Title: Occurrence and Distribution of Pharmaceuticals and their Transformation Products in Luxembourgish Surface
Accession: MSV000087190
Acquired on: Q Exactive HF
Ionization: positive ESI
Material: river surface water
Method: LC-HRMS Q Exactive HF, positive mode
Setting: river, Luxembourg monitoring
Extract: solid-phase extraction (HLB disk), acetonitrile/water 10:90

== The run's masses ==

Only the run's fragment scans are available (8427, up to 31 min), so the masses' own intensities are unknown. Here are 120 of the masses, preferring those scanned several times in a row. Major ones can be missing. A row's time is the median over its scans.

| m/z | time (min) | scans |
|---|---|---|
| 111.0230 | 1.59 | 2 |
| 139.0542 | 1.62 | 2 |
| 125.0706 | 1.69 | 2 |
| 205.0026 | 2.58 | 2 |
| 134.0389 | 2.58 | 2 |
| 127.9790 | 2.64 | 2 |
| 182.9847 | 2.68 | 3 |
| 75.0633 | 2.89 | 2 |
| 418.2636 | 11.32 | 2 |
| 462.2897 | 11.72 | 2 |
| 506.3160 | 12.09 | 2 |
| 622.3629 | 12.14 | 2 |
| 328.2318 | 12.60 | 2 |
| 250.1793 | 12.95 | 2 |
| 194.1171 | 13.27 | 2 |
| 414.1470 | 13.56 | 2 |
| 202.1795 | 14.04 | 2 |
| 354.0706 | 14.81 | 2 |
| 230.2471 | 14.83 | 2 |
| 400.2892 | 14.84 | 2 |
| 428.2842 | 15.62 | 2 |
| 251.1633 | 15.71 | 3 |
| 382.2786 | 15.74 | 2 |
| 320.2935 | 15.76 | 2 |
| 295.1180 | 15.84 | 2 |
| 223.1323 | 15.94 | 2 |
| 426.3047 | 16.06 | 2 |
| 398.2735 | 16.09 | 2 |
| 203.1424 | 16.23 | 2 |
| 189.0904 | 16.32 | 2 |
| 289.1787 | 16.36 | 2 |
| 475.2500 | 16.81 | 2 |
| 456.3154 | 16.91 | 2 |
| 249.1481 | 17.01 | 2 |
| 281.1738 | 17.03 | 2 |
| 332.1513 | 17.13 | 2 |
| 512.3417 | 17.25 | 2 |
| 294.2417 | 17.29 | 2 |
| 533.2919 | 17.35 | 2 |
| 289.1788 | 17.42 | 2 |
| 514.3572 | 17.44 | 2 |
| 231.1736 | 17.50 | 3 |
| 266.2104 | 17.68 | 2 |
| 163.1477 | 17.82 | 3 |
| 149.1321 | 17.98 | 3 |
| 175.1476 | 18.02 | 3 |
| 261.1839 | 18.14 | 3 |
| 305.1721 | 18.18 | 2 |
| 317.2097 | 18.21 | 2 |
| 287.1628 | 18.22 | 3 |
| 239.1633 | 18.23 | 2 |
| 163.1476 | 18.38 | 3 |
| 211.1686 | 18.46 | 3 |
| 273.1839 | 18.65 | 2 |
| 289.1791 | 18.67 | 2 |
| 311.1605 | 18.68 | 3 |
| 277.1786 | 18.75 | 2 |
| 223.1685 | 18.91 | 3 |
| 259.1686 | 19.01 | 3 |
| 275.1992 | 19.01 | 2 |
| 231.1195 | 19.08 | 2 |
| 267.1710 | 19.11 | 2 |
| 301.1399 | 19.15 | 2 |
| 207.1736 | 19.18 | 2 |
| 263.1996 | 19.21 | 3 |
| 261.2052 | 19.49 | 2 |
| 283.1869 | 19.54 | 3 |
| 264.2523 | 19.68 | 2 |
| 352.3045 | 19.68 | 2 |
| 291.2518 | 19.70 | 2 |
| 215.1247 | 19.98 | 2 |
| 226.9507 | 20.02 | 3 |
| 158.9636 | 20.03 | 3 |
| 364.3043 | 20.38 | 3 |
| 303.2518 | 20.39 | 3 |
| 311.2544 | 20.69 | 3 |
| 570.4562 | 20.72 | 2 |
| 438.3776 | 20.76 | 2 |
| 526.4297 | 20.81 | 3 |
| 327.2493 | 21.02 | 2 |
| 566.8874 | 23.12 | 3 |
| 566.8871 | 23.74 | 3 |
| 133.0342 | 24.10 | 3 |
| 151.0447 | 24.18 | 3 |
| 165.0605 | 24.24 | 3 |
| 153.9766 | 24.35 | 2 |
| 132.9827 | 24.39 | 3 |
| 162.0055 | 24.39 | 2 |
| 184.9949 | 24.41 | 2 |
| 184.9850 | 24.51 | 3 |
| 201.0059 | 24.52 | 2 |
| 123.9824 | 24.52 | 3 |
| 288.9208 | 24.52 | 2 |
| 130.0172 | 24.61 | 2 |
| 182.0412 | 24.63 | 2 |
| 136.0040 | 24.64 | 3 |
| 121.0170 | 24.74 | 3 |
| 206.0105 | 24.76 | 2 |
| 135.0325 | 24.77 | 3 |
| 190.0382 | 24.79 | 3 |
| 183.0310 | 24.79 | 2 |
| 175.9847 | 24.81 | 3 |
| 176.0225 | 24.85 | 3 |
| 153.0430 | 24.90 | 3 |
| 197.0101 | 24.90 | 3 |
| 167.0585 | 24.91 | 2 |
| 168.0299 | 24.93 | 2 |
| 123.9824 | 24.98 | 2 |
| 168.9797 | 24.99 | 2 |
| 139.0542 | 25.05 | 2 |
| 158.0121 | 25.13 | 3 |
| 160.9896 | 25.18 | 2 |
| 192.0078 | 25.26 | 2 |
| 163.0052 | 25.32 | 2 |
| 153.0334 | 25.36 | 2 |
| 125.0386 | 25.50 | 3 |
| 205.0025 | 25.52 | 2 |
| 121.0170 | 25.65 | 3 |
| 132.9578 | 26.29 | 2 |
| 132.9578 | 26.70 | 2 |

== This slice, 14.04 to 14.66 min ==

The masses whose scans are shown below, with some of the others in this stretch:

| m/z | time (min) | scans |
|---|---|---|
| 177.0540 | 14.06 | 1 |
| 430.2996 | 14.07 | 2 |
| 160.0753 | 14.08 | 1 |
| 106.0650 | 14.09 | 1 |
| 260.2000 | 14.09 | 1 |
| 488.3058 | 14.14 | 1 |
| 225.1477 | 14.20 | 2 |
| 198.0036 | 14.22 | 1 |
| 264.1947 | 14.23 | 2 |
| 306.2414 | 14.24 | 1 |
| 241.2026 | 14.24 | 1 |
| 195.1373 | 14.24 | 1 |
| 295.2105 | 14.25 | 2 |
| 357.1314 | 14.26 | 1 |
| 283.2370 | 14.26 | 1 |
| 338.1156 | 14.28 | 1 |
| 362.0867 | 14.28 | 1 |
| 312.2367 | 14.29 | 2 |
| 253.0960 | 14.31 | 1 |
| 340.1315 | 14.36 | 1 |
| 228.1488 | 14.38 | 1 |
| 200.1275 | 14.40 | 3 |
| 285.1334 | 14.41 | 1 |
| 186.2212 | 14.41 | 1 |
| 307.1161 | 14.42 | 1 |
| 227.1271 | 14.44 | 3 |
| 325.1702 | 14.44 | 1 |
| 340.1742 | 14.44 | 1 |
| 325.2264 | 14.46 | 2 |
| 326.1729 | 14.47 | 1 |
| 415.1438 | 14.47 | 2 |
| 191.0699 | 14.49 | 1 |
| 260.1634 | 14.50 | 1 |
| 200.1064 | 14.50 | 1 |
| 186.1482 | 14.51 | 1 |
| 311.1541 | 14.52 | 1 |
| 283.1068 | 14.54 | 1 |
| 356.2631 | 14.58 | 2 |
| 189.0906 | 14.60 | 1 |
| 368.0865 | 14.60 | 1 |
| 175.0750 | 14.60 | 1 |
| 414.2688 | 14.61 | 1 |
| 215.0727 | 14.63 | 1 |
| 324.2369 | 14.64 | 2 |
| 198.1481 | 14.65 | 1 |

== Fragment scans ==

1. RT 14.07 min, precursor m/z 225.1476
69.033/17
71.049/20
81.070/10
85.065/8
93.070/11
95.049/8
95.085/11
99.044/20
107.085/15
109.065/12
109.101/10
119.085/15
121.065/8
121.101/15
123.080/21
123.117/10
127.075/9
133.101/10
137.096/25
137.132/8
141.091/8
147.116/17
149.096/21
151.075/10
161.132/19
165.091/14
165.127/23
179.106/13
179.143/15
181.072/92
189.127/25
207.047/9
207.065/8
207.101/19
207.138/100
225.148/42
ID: Likely formula C13H20O3 ([M+H]+, ion C13H21O3+). Confidence 0.92.
Assigned peaks: m/z 69.033 C4H5O+ | m/z 71.049 C4H7O+ | m/z 81.070 C6H9+ | m/z 85.065 C5H9O+ | m/z 93.070 C7H9+ | m/z 95.049 C6H7O+ | m/z 95.085 C7H11+ | m/z 99.044 C5H7O2+ | m/z 107.085 C8H11+ | m/z 109.065 C7H9O+ | m/z 109.101 C8H13+ | m/z 119.085 C9H11+ | m/z 121.065 C8H9O+ | m/z 121.101 C9H13+ | m/z 123.080 C8H11O+ | m/z 123.117 C9H15+ | m/z 127.075 C7H11O2+ (C6H10O lost) | m/z 133.101 C10H13+ (C3H8O3 lost) | m/z 137.096 C9H13O+ (C4H8O2 lost) | m/z 137.132 C10H17+ (C3H4O3 lost) | m/z 141.091 C8H13O2+ (C5H8O lost) | m/z 147.116 C11H15+ (C2H6O3 lost) | m/z 149.096 C10H13O+ (C3H8O2 lost) | m/z 151.075 C9H11O2+ (C4H10O lost) | m/z 161.132 C12H17+ (CH2O2 + H2O lost) | m/z 165.091 C10H13O2+ (C3H8O lost) | m/z 165.127 C11H17O+ (C2H4O2 lost) | m/z 179.106 C11H15O2+ (C2H6O lost) | m/z 179.143 C12H19O+ (CH2O2 lost) | m/z 189.127 C13H17O+ (2 H2O lost) | m/z 207.138 C13H19O2+ (H2O lost) | m/z 225.148 precursor

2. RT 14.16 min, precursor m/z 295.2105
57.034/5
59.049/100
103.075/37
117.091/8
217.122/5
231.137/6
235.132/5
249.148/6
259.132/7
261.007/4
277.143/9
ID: Likely formula C14H30O6 ([M+H]+, ion C14H31O6+). Confidence 0.96. Likely class: Organooxygen compounds.
Ranked candidates for C14H30O6 [M+H]+: CC(O)COC(C)COC(C)COC(C)COCCO (in silico) 13% | not listed 87%
Assigned peaks: m/z 57.034 C3H5O+ | m/z 59.049 C3H7O+ | m/z 103.075 C5H11O2+ | m/z 117.091 C6H13O2+

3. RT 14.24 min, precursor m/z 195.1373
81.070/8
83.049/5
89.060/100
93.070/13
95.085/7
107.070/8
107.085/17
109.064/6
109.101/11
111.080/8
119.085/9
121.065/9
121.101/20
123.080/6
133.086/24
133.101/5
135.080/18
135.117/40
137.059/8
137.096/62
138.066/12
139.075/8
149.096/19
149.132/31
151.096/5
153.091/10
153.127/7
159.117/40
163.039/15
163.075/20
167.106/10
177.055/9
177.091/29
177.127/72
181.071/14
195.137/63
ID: Likely formula C12H18O2 ([M+H]+, ion C12H19O2+). Confidence 0.89.
Assigned peaks: m/z 81.070 C6H9+ | m/z 83.049 C5H7O+ | m/z 93.070 C7H9+ | m/z 95.085 C7H11+ | m/z 107.085 C8H11+ (C4H8O2 lost) | m/z 109.064 C7H9O+ (C5H10O lost) | m/z 109.101 C8H13+ (C4H6O2 lost) | m/z 111.080 C7H11O+ (C5H8O lost) | m/z 119.085 C9H11+ (C3H8O2 lost) | m/z 121.065 C8H9O+ (C4H10O lost) | m/z 121.101 C9H13+ (C3H6O2 lost) | m/z 123.080 C8H11O+ (C4H8O lost) | m/z 133.101 C10H13+ (C2H6O2 lost) | m/z 135.080 C9H11O+ (C3H8O lost) | m/z 135.117 C10H15+ (C2H4O2 lost) | m/z 137.059 C8H9O2+ (C4H10 lost) | m/z 137.096 C9H13O+ (C3H6O lost) | m/z 139.075 C8H11O2+ (C4H8 lost) | m/z 149.096 C10H13O+ (C2H6O lost) | m/z 149.132 C11H17+ (CH2O2 lost) | m/z 153.091 C9H13O2+ (C3H6 lost) | m/z 153.127 C10H17O+ (C2H2O lost) | m/z 159.117 C12H15+ (2 H2O lost) | m/z 167.106 C10H15O2+ (C2H4 lost) | m/z 177.127 C12H17O+ (H2O lost) | m/z 195.137 precursor

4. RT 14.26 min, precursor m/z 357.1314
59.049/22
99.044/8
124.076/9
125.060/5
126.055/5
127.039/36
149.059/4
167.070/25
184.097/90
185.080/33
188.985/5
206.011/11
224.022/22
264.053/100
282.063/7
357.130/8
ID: Putatively topiramate (C12H21NO8S, [M+NH4]+): C1(C)(C)OC2C3OC(C)(C)OC3COC2(COS(N)(=O)=O)O1 Isomers are not excluded. (Organoheterocyclic compounds > Dioxolopyrans).
Assigned peaks: m/z 59.049 C3H7O+ | m/z 99.044 C5H7O2+ | m/z 124.076 C7H10NO+ | m/z 125.060 C7H9O2+ | m/z 126.055 C6H8NO2+ | m/z 127.039 C6H7O3+ | m/z 149.059 C9H9O2+ | m/z 167.070 C9H11O3+ | m/z 184.097 C9H14NO3+ | m/z 185.080 C9H13O4+ | m/z 188.985 C6H5O5S+ | m/z 224.022 C6H10NO6S+ | m/z 264.053 C9H14NO6S+ | m/z 282.063 C9H16NO7S+ (C3H9NO lost) | m/z 357.130 precursor

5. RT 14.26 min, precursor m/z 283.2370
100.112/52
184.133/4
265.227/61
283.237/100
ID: Ion formula C16H31N2O2+; adduct and structure open. Confidence 0.99.
Assigned peaks: m/z 100.112 C6H14N+ | m/z 184.133 C10H18NO2+ (C6H13N lost) | m/z 265.227 C16H29N2O+ (H2O lost) | m/z 283.237 precursor

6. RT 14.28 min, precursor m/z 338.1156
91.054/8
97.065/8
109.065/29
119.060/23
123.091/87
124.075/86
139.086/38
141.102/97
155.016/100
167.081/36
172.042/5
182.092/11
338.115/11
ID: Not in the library, but it fragments like Gliclazide (Cc1ccc(S(=O)(=O)NC(=O)NN2CC3CCCC3C2)cc1) offset by +13.9793 = +O -H2. (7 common, 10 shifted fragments) Likely C15H19N3O4S, observed as [M+H]+. The scaffold is a hypothesis.
Assigned peaks: m/z 91.054 C7H7+ | m/z 97.065 C6H9O+ | m/z 109.065 C7H9O+ | m/z 119.060 C7H7N2+ | m/z 124.075 C7H10NO+ | m/z 139.086 C7H11N2O+ | m/z 141.102 C7H13N2O+ | m/z 155.016 C7H7O2S+ | m/z 167.081 C8H11N2O2+ | m/z 172.042 C7H10NO2S+ | m/z 182.092 C8H12N3O2+ | m/z 338.115 precursor

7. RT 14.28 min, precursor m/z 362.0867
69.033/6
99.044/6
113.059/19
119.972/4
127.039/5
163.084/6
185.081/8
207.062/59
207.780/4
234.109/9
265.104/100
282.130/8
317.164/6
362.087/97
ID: Elutes with scan 4, and together they fit one molecule, C12H21NO8S, as [M+NH4]+ there and [M+Na]+ here. [M+Na]+, C12H21NO8S, CC1(C)OC2COC3(COS(N)(=O)=O)OC(C)(C)OC3C2O1, topiramate [level 2] Regioisomers cannot be ruled out by MS2. (Organoheterocyclic compounds > Dioxolopyrans).
Assigned peaks: m/z 69.033 C4H5O+ | m/z 99.044 C5H7O2+ | m/z 113.059 C6H9O2+ | m/z 127.039 C6H7O3+ | m/z 185.081 C9H13O4+ | m/z 207.062 C9H12NaO4+ | m/z 265.104 C12H18NaO5+ (H3NO3S lost) | m/z 282.130 C12H21NNaO5+ (SO3 lost) | m/z 362.087 precursor

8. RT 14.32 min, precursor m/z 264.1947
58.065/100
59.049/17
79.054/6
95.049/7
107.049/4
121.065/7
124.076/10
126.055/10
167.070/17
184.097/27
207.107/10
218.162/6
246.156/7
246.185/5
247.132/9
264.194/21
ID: Likely formula C16H25NO2 ([M+H]+, ion C16H26NO2+). Confidence 0.84.
Assigned peaks: m/z 58.065 C3H8N+ | m/z 59.049 C3H7O+ | m/z 79.054 C6H7+ | m/z 95.049 C6H7O+ | m/z 107.049 C7H7O+ | m/z 121.065 C8H9O+ | m/z 124.076 C7H10NO+ | m/z 126.055 C6H8NO2+ | m/z 246.185 C16H24NO+ (H2O lost) | m/z 264.194 precursor

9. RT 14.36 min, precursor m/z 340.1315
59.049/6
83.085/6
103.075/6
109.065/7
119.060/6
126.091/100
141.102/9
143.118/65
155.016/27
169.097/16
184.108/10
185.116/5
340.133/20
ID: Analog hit: Gliclazide | Cc1ccc(S(=O)(=O)NC(=O)NN2CC3CCCC3C2)cc1 | [M+H]+ | delta +15.9949 | +O. 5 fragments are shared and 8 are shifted. Formula C15H21N3O4S, [M+H]+. The link is tentative.
Assigned peaks: m/z 83.085 C6H11+ | m/z 109.065 C7H9O+ | m/z 119.060 C7H7N2+ | m/z 126.091 C7H12NO+ | m/z 141.102 C7H13N2O+ | m/z 143.118 C7H15N2O+ | m/z 155.016 C7H7O2S+ | m/z 169.097 C8H13N2O2+ | m/z 184.108 C8H14N3O2+ | m/z 340.133 precursor

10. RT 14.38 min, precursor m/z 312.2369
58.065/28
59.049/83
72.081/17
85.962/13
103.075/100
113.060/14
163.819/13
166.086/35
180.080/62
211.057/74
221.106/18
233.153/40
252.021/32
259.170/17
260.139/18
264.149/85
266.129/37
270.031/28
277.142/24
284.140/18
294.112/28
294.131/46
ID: This mass peaks at the same time as that of scan 2, and the two masses fit one molecule, C14H30O6, as [M+H]+ there and [M+NH4]+ here. The ion is then C14H34NO6+.

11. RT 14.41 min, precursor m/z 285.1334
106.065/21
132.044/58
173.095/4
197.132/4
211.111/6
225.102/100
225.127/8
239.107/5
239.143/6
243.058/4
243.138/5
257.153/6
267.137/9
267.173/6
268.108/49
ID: Tentative composition C15H17N4O2+. Confidence 0.68.
Ranked candidates for C15H16N4O2 [M+H]+: NC(=O)Nc1ccc(Cc2ccc(NC(N)=O)cc2)cc1 33% | not listed 67%
Assigned peaks: m/z 106.065 C7H8N+ | m/z 132.044 C8H6NO+ | m/z 173.095 C12H13O+ | m/z 225.102 C14H13N2O+ (CH4N2O lost) | m/z 268.108 C15H14N3O2+ (NH3 lost)

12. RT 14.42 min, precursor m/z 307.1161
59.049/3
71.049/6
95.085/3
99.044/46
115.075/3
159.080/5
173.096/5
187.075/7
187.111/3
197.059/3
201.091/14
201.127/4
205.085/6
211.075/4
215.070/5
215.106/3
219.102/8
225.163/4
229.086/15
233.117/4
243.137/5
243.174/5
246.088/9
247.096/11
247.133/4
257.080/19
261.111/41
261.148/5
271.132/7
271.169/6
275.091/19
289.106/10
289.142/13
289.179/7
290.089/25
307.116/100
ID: Ion formula C16H19O6+; adduct and structure open. Confidence 0.99.
Assigned peaks: m/z 59.049 C3H7O+ | m/z 71.049 C4H7O+ | m/z 95.085 C7H11+ | m/z 99.044 C5H7O2+ | m/z 115.075 C6H11O2+ | m/z 159.080 C11H11O+ | m/z 173.096 C12H13O+ | m/z 187.075 C12H11O2+ | m/z 187.111 C13H15O+ | m/z 197.059 C13H9O2+ | m/z 201.091 C13H13O2+ | m/z 201.127 C14H17O+ | m/z 205.085 C12H13O3+ | m/z 211.075 C14H11O2+ | m/z 215.070 C13H11O3+ (C3H8O3 lost) | m/z 215.106 C14H15O2+ (C2H4O4 lost) | m/z 219.102 C13H15O3+ (C3H4O3 lost) | m/z 229.086 C14H13O3+ (C2H6O3 lost) | m/z 233.117 C14H17O3+ (C2H2O3 lost) | m/z 246.088 C14H14O4+• | m/z 247.096 C14H15O4+ (C2H4O2 lost) | m/z 257.080 C15H13O4+ | m/z 261.111 C15H17O4+ (CH2O2 lost) | m/z 275.091 C15H15O5+ (CH4O lost) | m/z 289.106 C16H17O5+ (H2O lost) | m/z 307.116 precursor

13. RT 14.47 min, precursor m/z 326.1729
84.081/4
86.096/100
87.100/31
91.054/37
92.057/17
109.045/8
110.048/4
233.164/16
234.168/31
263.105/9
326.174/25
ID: Tentatively Citalopram, CN(C)CCCC1(c2ccc(F)cc2)OCc2cc(C#N)ccc21 (C20H21FN2O, [M+H]+). What was isolated is the M+1 isotope of that ion. Confidence 0.70.

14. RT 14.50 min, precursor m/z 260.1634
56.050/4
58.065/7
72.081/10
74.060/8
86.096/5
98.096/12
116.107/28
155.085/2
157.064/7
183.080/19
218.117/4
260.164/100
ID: Likely formula C16H21NO2 ([M+H]+, ion C16H22NO2+). Confidence 1.00.
Assigned peaks: m/z 56.050 C3H6N+ | m/z 58.065 C3H8N+ | m/z 72.081 C4H10N+ | m/z 74.060 C3H8NO+ | m/z 86.096 C5H12N+ | m/z 98.096 C6H12N+ | m/z 116.107 C6H14NO+ | m/z 155.085 C12H11+ | m/z 157.064 C11H9O+ | m/z 183.080 C13H11O+ | m/z 218.117 C13H16NO2+ (C3H6 lost) | m/z 260.164 precursor

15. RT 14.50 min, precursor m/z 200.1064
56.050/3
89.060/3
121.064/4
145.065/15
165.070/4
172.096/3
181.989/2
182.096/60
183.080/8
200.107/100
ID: Likely formula C13H13NO ([M+H]+, ion C13H14NO+). Confidence 0.82.
Ranked candidates for C13H13NO [M+H]+: 2-(1-oxo-3,4-dihydro-2H-naphthalen-2-yl)propanenitrile, CC(C#N)C1CCc2ccccc2C1=O 34% | 3-(1-oxo-3,4-dihydro-2H-naphthalen-2-yl)propanenitrile, N#CCCC1CCc2ccccc2C1=O 12% | N#CCC1CCCc2ccccc2C1=O 5% | 3-(2-methyl-3-oxo-1H-inden-2-yl)propanenitrile, CC1(CCC#N)Cc2ccccc2C1=O 5% | not listed 44%
Assigned peaks: m/z 56.050 C3H6N+ | m/z 121.064 C8H9O+ (C5H5N lost) | m/z 145.065 C10H9O+ (C3H5N lost) | m/z 165.070 C13H9+ (H2O + NH3 lost) | m/z 182.096 C13H12N+ (H2O lost) | m/z 183.080 C13H11O+ (NH3 lost) | m/z 200.107 precursor

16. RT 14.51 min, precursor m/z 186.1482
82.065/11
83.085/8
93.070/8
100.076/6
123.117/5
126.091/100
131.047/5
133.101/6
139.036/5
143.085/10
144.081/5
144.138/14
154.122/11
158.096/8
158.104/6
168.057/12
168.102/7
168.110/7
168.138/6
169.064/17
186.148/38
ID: Likely formula C10H19NO2 ([M+H]+, ion C10H20NO2+). Confidence 0.90.
Assigned peaks: m/z 82.065 C5H8N+ | m/z 83.085 C6H11+ | m/z 93.070 C7H9+ | m/z 100.076 C5H10NO+ (C5H10O lost) | m/z 123.117 C9H15+ (CH5NO2 lost) | m/z 126.091 C7H12NO+ (C3H8O lost) | m/z 133.101 C10H13+ (2 H2O + NH3 lost) | m/z 144.138 C8H18NO+ (C2H2O lost) | m/z 154.122 C9H16NO+ (CH4O lost) | m/z 168.138 C10H18NO+ (H2O lost) | m/z 186.148 precursor

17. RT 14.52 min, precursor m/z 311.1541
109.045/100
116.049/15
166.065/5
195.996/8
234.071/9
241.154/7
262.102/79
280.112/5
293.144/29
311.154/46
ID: Tentative: N-desmethyl-citalopram (C19H19FN2O, [M+H]+), CNCCCC1(c2ccc(F)cc2)OCc2cc(C#N)ccc21, or a close isomer.
Assigned peaks: m/z 109.045 C7H6F+ | m/z 166.065 C12H8N+ | m/z 234.071 C16H9FN+ | m/z 262.102 C18H13FN+ | m/z 293.144 C19H18FN2+ (H2O lost) | m/z 311.154 precursor

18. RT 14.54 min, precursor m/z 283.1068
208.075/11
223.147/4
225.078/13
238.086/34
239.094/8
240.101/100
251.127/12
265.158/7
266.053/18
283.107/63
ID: Likely formula C16H14N2O3 ([M+H]+, ion C16H15N2O3+). Confidence 0.81.
Ranked candidates for C16H14N2O3 [M+H]+: COc1ccc2c(c1)C=Cc1ccc(O)cc1N2C(N)=O (in silico) 5% | 3-hydroxy-4-methoxybenzo[b][1]benzazepine-11-carboxamide, COc1c(O)ccc2c1C=Cc1ccccc1N2C(N)=O 5% | 3-hydroxy-2-methoxybenzo[b][1]benzazepine-11-carboxamide, COc1cc2c(cc1O)C=Cc1ccccc1N2C(N)=O 5% | not listed 85%
Assigned peaks: m/z 208.075 C14H10NO+ (C2H5NO2 lost) | m/z 225.078 C14H11NO2+• | m/z 238.086 C15H12NO2+ (CH3NO lost) | m/z 240.101 C15H14NO2+ (HNCO lost) | m/z 283.107 precursor

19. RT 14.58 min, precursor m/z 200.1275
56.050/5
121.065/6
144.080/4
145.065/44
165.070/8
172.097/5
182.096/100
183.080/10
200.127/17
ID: Tentative composition C10H18NO3+.

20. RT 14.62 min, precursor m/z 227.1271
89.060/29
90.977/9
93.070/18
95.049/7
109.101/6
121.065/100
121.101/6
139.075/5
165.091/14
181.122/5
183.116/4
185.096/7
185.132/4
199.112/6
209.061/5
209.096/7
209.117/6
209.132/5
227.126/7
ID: Tentatively 2-[2-(2-phenoxyethoxy)ethoxy]ethanol, OCCOCCOCCOc1ccccc1 (C12H18O4, [M+H]+). Confidence 0.58.
Ranked candidates for C12H18O4 [M+H]+: 2-[2-(2-phenoxyethoxy)ethoxy]ethanol, OCCOCCOCCOc1ccccc1 58% | 2-[1-(2-phenoxyethoxy)ethoxy]ethanol, CC(OCCO)OCCOc1ccccc1 5% | not listed 37%
Assigned peaks: m/z 89.060 C4H9O2+ | m/z 93.070 C7H9+ | m/z 95.049 C6H7O+ | m/z 109.101 C8H13+ | m/z 121.065 C8H9O+ | m/z 121.101 C9H13+ | m/z 139.075 C8H11O2+ (C4H8O2 lost) | m/z 165.091 C10H13O2+ (C2H6O2 lost) | m/z 181.122 C11H17O2+ (CH2O2 lost) | m/z 209.117 C12H17O3+ (H2O lost) | m/z 227.126 precursor

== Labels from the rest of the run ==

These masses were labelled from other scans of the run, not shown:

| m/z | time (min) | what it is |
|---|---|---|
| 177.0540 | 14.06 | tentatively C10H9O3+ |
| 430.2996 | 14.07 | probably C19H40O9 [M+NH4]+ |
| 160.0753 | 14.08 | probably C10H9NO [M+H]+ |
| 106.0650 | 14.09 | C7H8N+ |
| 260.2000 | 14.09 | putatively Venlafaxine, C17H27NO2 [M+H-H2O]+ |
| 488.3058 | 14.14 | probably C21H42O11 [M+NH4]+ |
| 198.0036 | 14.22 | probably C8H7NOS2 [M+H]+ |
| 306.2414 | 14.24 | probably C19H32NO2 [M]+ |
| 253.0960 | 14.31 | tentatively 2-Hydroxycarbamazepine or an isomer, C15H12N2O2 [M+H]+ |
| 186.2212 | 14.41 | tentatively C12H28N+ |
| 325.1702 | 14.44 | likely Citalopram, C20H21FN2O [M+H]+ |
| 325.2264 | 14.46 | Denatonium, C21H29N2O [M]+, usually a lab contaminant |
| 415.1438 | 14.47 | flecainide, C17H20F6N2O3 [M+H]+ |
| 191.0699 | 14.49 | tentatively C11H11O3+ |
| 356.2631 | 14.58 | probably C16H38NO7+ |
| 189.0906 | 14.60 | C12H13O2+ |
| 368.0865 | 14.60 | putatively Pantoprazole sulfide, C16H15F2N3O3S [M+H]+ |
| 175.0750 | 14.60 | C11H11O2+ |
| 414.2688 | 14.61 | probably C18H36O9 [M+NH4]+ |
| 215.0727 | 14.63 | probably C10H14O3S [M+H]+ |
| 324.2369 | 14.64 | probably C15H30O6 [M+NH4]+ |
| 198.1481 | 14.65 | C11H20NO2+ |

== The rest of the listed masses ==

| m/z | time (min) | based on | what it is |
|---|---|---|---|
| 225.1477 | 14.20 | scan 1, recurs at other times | probably C13H20O3 [M+H]+ (perhaps background, or a peak's tail) |
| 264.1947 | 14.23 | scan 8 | probably C16H25NO2 [M+H]+ |
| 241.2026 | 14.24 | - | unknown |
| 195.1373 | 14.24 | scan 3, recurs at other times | probably C12H18O2 [M+H]+ (perhaps background, or a peak's tail) |
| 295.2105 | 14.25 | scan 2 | probably C14H30O6 [M+H]+ |
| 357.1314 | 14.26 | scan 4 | putatively topiramate or an isomer, C12H21NO8S [M+NH4]+ |
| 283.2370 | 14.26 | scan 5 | C16H31N2O2+ |
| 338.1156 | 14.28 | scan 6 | probably C15H19N3O4S [M+H]+ |
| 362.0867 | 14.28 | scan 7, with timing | probably [M+Na]+ of the molecule that gives 357.1314 (putatively topiramate or an isomer) |
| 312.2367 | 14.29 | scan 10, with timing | probably [M+NH4]+ of the molecule that gives 295.2105 (C14H30O6) |
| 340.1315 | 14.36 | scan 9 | probably C15H21N3O4S [M+H]+ |
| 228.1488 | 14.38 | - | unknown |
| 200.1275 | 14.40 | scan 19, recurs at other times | tentatively C10H18NO3+ (perhaps background, or a peak's tail) |
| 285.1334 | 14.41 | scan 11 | tentatively C15H17N4O2+ |
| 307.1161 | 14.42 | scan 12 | C16H19O6+ |
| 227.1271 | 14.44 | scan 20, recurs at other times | tentatively 2-[2-(2-phenoxyethoxy)ethoxy]ethanol, C12H18O4 [M+H]+, usually a lab contaminant (perhaps background, or a peak's tail) |
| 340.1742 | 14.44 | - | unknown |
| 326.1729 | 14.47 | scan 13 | perhaps an isotope peak of C20H22FN2O+ |
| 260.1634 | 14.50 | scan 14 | probably C16H21NO2 [M+H]+ |
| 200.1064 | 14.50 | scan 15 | probably C13H13NO [M+H]+ |
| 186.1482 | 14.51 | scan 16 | probably C10H19NO2 [M+H]+ |
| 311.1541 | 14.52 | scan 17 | tentatively N-desmethyl-citalopram or an isomer, C19H19FN2O [M+H]+ |
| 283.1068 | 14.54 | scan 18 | probably C16H14N2O3 [M+H]+ |

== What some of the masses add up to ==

- At 14.25 min, 2 masses probably come from one molecule, C14H30O6: 295.2105 [M+H]+ and 312.2367 [M+NH4]+.
- At 14.26 min, 2 masses probably come from one molecule, putatively topiramate or an isomer (C12H21NO8S): 357.1314 [M+NH4]+ and 362.0867 [M+Na]+.